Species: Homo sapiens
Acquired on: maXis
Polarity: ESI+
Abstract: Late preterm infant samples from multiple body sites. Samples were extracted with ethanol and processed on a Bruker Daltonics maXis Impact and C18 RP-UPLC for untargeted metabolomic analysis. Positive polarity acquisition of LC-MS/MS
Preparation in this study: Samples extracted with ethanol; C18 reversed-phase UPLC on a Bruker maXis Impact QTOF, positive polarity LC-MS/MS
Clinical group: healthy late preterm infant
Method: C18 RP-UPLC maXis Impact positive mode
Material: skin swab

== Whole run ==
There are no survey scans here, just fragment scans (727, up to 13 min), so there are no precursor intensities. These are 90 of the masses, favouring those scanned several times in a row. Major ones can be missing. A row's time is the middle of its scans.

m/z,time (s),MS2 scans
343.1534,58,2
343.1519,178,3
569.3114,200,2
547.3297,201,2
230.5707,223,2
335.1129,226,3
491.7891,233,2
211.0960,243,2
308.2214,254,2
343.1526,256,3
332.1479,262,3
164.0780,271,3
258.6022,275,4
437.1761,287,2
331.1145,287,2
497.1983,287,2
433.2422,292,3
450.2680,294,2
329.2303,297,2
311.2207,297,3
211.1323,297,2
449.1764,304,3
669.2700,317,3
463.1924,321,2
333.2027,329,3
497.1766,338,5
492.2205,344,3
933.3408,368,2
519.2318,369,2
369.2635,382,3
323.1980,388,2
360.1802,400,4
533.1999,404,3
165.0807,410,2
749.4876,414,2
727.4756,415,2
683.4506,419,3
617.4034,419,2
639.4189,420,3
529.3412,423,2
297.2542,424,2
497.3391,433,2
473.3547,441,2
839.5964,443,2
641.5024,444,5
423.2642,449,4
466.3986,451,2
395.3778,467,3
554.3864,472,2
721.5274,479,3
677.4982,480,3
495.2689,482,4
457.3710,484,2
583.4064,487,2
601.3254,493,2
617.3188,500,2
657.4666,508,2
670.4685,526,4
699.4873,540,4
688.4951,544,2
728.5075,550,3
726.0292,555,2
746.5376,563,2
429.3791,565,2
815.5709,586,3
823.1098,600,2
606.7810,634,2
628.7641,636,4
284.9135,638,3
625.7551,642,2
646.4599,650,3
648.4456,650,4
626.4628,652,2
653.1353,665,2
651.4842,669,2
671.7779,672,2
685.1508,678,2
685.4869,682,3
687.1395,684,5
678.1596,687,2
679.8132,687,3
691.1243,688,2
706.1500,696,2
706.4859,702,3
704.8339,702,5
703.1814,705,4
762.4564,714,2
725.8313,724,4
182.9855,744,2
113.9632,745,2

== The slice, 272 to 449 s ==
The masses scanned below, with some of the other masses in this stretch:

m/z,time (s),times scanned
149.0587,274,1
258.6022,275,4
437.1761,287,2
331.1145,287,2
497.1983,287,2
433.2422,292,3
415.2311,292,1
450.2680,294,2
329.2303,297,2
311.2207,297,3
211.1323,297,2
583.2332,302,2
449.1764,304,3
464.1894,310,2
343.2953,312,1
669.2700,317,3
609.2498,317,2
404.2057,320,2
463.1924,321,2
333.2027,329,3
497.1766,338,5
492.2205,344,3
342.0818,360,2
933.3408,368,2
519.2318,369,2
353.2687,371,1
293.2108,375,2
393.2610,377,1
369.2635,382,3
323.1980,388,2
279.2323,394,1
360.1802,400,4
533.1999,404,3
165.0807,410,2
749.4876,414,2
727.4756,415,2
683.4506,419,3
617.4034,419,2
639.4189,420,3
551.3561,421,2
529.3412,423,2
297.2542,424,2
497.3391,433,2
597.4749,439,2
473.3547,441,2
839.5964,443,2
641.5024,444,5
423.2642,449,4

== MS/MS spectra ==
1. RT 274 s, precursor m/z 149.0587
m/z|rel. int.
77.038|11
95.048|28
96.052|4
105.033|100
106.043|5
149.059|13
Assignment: Ion formula C9H9O2+; adduct and structure open.
Peak assignments: m/z 77.038 C6H5+ (C3H4O2 lost); m/z 95.048 C6H7O+ (C3H2O lost); m/z 105.033 C7H5O+ (C2H4O lost); m/z 149.059 C9H9O2+ precursor
Possible structures (probability): 0.24 2-Hydroxyethyl benzoate, O=C(OCCO)c1ccccc1 as [M+H-H2O]+; 0.16 Vinyl benzoate, C=COC(=O)c1ccccc1 as [M+H]+; 0.60 something else

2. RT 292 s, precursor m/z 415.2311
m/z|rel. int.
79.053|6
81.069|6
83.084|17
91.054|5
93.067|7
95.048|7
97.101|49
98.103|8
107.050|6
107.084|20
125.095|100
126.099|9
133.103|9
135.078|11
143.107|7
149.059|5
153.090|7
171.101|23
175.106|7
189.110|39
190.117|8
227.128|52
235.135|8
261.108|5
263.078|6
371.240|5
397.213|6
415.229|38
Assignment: Ion formula C21H35O8+; adduct and structure open.
Peak assignments: m/z 79.053 C6H7+; m/z 81.069 C6H9+; m/z 83.084 C6H11+; m/z 91.054 C7H7+; m/z 95.048 C6H7O+; m/z 97.101 C7H13+; m/z 107.050 C7H7O+; m/z 107.084 C8H11+; m/z 125.095 C8H13O+; m/z 133.103 C10H13+; m/z 143.107 C8H15O2+; m/z 149.059 C9H9O2+; m/z 153.090 C9H13O2+; m/z 171.101 C9H15O3+; m/z 227.128 C12H19O4+; m/z 235.135 C14H19O3+; m/z 263.078 C10H15O8+; m/z 371.240 C20H35O6+ (CO2 lost); m/z 415.229 C21H35O8+ precursor

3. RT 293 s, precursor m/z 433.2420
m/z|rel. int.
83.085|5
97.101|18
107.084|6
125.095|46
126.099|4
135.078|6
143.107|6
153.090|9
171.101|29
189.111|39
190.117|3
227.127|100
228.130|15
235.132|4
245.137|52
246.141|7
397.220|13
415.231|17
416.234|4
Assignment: Tentative composition C21H37O9+.
Peak assignments: m/z 83.085 C6H11+; m/z 97.101 C7H13+; m/z 107.084 C8H11+; m/z 125.095 C8H13O+; m/z 143.107 C8H15O2+; m/z 153.090 C9H13O2+; m/z 171.101 C9H15O3+; m/z 189.111 C9H17O4+; m/z 227.127 C12H19O4+; m/z 235.132 C14H19O3+; m/z 245.137 C12H21O5+; m/z 397.220 C21H33O7+ (2 H2O lost); m/z 415.231 C21H35O8+ (H2O lost)

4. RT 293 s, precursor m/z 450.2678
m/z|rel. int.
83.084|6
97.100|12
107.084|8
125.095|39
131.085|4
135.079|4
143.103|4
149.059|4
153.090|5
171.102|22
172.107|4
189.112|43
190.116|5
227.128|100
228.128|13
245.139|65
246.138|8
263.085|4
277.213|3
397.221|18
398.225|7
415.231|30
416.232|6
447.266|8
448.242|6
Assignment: Tentative composition C21H40NO9+.
Peak assignments: m/z 83.084 C6H11+; m/z 97.100 C7H13+; m/z 125.095 C8H13O+; m/z 135.079 C9H11O+; m/z 153.090 C9H13O2+; m/z 171.102 C9H15O3+; m/z 189.112 C9H17O4+; m/z 227.128 C12H19O4+; m/z 245.139 C12H21O5+; m/z 397.221 C21H33O7+ (2 H2O + NH3 lost); m/z 415.231 C21H35O8+ (H2O + NH3 lost)

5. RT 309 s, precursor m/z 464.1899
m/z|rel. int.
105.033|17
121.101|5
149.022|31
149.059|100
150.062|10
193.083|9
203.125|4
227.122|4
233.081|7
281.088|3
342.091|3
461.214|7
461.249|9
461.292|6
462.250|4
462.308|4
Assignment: C23H30NO9+; most likely C23H26O9 as [M+NH4]+. No structure assigned. Likely class: Benzene and substituted derivatives.
Peak assignments: m/z 105.033 C7H5O+; m/z 121.101 C9H13+; m/z 149.022 C8H5O3+; m/z 149.059 C9H9O2+; m/z 233.081 C13H13O4+
Possible structures for C23H26O9 [M+NH4]+ (probability): 0.23 O=C(OCCOCCOC(=O)c1ccccc1C(=O)OCCOCCO)c1ccccc1 (in silico); 0.77 something else

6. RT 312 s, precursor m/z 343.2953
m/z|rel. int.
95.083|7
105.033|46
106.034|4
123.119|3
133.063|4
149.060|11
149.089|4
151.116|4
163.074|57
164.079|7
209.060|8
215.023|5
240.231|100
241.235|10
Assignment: Ion formula C19H39N2O3+; adduct and structure open. Likely class: Carboxylic acids and derivatives.
Peak assignments: m/z 105.033 C7H5O+; m/z 149.060 C9H9O2+; m/z 163.074 C10H11O2+; m/z 240.231 C15H30NO+

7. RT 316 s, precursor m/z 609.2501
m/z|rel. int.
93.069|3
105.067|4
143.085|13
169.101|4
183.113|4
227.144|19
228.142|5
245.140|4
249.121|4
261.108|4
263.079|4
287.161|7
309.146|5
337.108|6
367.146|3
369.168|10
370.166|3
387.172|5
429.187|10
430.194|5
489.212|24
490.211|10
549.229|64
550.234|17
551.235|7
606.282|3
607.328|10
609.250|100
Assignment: C28H42NaO13+; most likely C28H42O13 as [M+Na]+. No structure assigned.
Peak assignments: m/z 143.085 C11H11+; m/z 169.101 C13H13+; m/z 227.144 C16H19O+; m/z 245.140 C12H21O5+; m/z 261.108 C13H18NaO4+; m/z 263.079 C10H15O8+; m/z 287.161 C16H24NaO3+; m/z 337.108 C11H22NaO10+; m/z 369.168 C20H26NaO5+; m/z 429.187 C22H30NaO7+; m/z 549.229 C26H38NaO11+ (C2H4O2 lost); m/z 609.250 C28H42NaO13+ precursor

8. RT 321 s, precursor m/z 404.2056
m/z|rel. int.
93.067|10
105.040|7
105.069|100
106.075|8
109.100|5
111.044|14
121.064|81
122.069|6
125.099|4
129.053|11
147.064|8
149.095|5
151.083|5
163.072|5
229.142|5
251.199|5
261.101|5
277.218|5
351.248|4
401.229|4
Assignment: C22H30NO6+; most likely C22H26O6 as [M+NH4]+. No structure assigned.
Peak assignments: m/z 105.069 C8H9+; m/z 109.100 C8H13+; m/z 111.044 C6H7O2+; m/z 121.064 C8H9O+; m/z 129.053 C6H9O3+; m/z 147.064 C6H11O4+; m/z 149.095 C10H13O+; m/z 229.142 C12H21O4+; m/z 251.199 C16H27O2+
Possible structures for C22H26O6 [M+NH4]+ (probability): 0.47 Cc1ccc(C2OC3COC(c4ccc(C)cc4)OC3C(C(O)CO)O2)cc1; 0.09 Cc1ccc(C2OCC(C(O)C(O)C3COC(c4ccc(C)cc4)O3)O2)cc1; 0.04 Cc1ccccc1C1OC2COC(c3ccccc3C)OC2C(C(O)CO)O1; 0.03 Cc1ccc(C2OCC(C3OC(c4ccc(C)cc4)OC3C(O)CO)O2)cc1; 0.37 something else

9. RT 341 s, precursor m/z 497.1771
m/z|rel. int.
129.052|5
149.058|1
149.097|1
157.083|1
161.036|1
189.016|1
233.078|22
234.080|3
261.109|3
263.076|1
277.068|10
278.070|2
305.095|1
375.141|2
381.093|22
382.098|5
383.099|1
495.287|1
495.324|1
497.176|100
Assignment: C25H30NaO9+; most likely C25H30O9 as [M+Na]+. No structure assigned. Likely class: Benzene and substituted derivatives.
Peak assignments: m/z 129.052 C4H10NaO3+; m/z 157.083 C6H14NaO3+; m/z 233.078 C11H14NaO4+; m/z 261.109 C13H18NaO4+; m/z 277.068 C12H14NaO6+; m/z 381.093 C19H18NaO7+; m/z 497.176 C25H30NaO9+ precursor

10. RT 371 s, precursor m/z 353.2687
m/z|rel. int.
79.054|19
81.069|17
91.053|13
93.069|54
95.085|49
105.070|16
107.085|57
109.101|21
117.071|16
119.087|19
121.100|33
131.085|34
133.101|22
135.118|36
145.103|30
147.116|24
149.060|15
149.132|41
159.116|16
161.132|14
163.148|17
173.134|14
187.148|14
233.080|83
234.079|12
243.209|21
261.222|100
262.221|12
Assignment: C21H37O4+; most likely C21H36O4 as [M+H]+. No structure assigned.
Peak assignments: m/z 79.054 C6H7+; m/z 81.069 C6H9+; m/z 91.053 C7H7+; m/z 93.069 C7H9+; m/z 95.085 C7H11+; m/z 105.070 C8H9+; m/z 107.085 C8H11+; m/z 109.101 C8H13+; m/z 117.071 C9H9+; m/z 119.087 C9H11+; m/z 121.100 C9H13+; m/z 131.085 C10H11+; m/z 133.101 C10H13+; m/z 135.118 C10H15+; m/z 145.103 C11H13+; m/z 147.116 C11H15+; m/z 149.060 C9H9O2+; m/z 149.132 C11H17+; m/z 159.116 C12H15+; m/z 161.132 C12H17+; m/z 163.148 C12H19+; m/z 173.134 C13H17+; m/z 187.148 C14H19+; m/z 243.209 C18H27+; m/z 261.222 C18H29O+ (C3H8O3 lost)

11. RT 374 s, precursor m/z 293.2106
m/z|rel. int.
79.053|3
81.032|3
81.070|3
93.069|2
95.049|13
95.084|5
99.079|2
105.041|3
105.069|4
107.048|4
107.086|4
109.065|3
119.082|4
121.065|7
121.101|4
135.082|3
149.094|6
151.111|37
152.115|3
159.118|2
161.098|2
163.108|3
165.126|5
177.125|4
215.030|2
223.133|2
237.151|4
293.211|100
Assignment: Ion formula C18H29O3+; adduct and structure open.
Peak assignments: m/z 79.053 C6H7+; m/z 81.032 C5H5O+; m/z 81.070 C6H9+; m/z 93.069 C7H9+; m/z 95.049 C6H7O+; m/z 99.079 C6H11O+; m/z 105.069 C8H9+; m/z 107.048 C7H7O+; m/z 107.086 C8H11+; m/z 109.065 C7H9O+; m/z 121.065 C8H9O+; m/z 121.101 C9H13+; m/z 135.082 C9H11O+; m/z 151.111 C10H15O+; m/z 159.118 C12H15+; m/z 161.098 C11H13O+; m/z 165.126 C11H17O+; m/z 223.133 C13H19O3+ (C5H10 lost); m/z 237.151 C14H21O3+ (C4H8 lost); m/z 293.211 C18H29O3+ precursor

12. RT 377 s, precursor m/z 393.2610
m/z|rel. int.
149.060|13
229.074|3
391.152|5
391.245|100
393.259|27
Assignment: Tentative formulas, best first: C23H37O5+, score 0.09. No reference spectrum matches.

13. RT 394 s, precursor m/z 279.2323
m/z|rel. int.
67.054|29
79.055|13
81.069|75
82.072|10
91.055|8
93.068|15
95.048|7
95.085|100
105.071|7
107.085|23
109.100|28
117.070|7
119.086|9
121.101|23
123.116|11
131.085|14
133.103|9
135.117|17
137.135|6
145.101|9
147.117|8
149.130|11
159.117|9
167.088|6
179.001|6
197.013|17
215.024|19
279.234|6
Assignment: Ion formula C18H31O2+; adduct and structure open. Likely class: Fatty Acyls.
Peak assignments: m/z 67.054 C5H7+; m/z 79.055 C6H7+; m/z 81.069 C6H9+; m/z 91.055 C7H7+; m/z 93.068 C7H9+; m/z 95.048 C6H7O+; m/z 95.085 C7H11+; m/z 105.071 C8H9+; m/z 107.085 C8H11+; m/z 109.100 C8H13+; m/z 117.070 C9H9+; m/z 119.086 C9H11+; m/z 121.101 C9H13+; m/z 123.116 C9H15+; m/z 131.085 C10H11+; m/z 133.103 C10H13+; m/z 135.117 C10H15+; m/z 145.101 C11H13+; m/z 147.117 C11H15+; m/z 279.234 C18H31O2+ precursor

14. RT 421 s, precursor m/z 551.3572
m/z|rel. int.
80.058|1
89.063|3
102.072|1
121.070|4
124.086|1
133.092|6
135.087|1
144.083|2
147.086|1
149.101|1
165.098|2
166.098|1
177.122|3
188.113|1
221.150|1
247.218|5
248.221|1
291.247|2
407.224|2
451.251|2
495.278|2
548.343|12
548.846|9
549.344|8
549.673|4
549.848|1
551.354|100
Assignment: Tentative composition C29H52NaO8+. Another ion of the same compound would help confirm this.

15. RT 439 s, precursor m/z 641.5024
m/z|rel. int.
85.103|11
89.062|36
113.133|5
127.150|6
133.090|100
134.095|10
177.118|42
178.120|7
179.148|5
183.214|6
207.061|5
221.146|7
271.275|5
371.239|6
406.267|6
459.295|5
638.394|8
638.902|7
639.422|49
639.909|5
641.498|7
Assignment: Fragments with one fitting formula: 127.150 C9H19+, 89.062 C4H9O2+, 85.103 C6H13+. Formula: undetermined. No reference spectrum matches.

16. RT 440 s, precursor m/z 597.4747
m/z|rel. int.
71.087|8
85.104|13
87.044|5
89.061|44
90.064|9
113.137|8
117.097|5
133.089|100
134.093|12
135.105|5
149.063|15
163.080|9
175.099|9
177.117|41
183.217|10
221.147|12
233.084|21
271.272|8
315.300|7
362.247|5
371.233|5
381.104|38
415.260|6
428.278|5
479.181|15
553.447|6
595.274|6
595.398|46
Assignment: Fragments with one fitting formula: 89.061 C4H9O2+, 71.087 C5H11+. Formula: undetermined. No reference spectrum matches.

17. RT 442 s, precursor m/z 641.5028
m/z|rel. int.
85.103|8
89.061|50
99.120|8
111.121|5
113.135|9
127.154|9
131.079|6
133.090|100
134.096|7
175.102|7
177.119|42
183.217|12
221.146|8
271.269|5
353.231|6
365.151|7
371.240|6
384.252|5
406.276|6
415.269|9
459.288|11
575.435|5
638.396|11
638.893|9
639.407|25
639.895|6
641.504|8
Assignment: Fragments with one fitting formula: 89.061 C4H9O2+, 85.103 C6H13+. Formula: undetermined. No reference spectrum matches.

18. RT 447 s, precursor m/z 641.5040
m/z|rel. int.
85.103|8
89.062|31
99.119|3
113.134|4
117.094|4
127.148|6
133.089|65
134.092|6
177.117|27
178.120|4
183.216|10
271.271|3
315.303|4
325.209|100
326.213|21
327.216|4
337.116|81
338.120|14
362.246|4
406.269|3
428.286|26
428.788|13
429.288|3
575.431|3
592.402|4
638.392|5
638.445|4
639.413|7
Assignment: Fragments with one fitting formula: 127.148 C9H19+, 85.103 C6H13+. Formula: undetermined. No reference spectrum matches.

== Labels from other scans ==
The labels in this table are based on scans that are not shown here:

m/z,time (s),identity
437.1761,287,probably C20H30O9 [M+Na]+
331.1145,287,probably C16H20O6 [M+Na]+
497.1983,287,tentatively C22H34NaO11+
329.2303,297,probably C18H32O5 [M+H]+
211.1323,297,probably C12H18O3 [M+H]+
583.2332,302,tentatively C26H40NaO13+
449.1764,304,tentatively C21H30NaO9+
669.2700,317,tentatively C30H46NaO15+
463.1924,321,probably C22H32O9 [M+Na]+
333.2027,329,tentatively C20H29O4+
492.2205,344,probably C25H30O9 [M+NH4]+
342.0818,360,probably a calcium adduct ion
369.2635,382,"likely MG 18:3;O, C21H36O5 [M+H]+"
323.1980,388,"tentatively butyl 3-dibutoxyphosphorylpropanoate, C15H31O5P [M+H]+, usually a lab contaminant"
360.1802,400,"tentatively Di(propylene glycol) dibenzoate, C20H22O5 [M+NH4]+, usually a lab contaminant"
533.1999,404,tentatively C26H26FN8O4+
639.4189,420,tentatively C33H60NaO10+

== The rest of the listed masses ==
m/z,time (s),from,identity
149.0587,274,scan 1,C9H9O2+
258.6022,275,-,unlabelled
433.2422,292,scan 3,tentatively C21H37O9+
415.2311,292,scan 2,C21H35O8+
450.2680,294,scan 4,tentatively C21H40NO9+
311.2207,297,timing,probably [M+H-H2O]+ of the molecule that gives 329.2303 (C18H32O5)
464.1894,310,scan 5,probably C23H26O9 [M+NH4]+
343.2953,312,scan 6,C19H39N2O3+
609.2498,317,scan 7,probably C28H42O13 [M+Na]+
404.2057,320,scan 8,probably C22H26O6 [M+NH4]+
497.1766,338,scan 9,probably C25H30O9 [M+Na]+
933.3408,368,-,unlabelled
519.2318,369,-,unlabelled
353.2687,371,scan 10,probably C21H36O4 [M+H]+
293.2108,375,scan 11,C18H29O3+
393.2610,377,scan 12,unlabelled
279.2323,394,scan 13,C18H31O2+
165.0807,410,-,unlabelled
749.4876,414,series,"probably an ethoxylated polymer, in a series 44.026 Da apart in neutral mass"
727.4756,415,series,"probably an ethoxylated polymer, in a series 44.026 Da apart in neutral mass"
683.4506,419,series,"probably an ethoxylated polymer, in a series 44.026 Da apart in neutral mass"
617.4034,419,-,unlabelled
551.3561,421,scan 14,tentatively C29H52NaO8+
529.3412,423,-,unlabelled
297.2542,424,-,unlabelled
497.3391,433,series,"probably an ethoxylated polymer, in a series 44.026 Da apart in neutral mass"
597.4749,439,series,"probably an ethoxylated polymer, in a series 44.026 Da apart in neutral mass"
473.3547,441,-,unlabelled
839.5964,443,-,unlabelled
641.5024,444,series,"probably an ethoxylated polymer, in a series 44.026 Da apart in neutral mass"
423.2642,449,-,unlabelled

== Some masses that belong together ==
- At 297 s, 2 masses probably come from one molecule, C18H32O5: 329.2303 [M+H]+ and 311.2207 [M+H-H2O]+.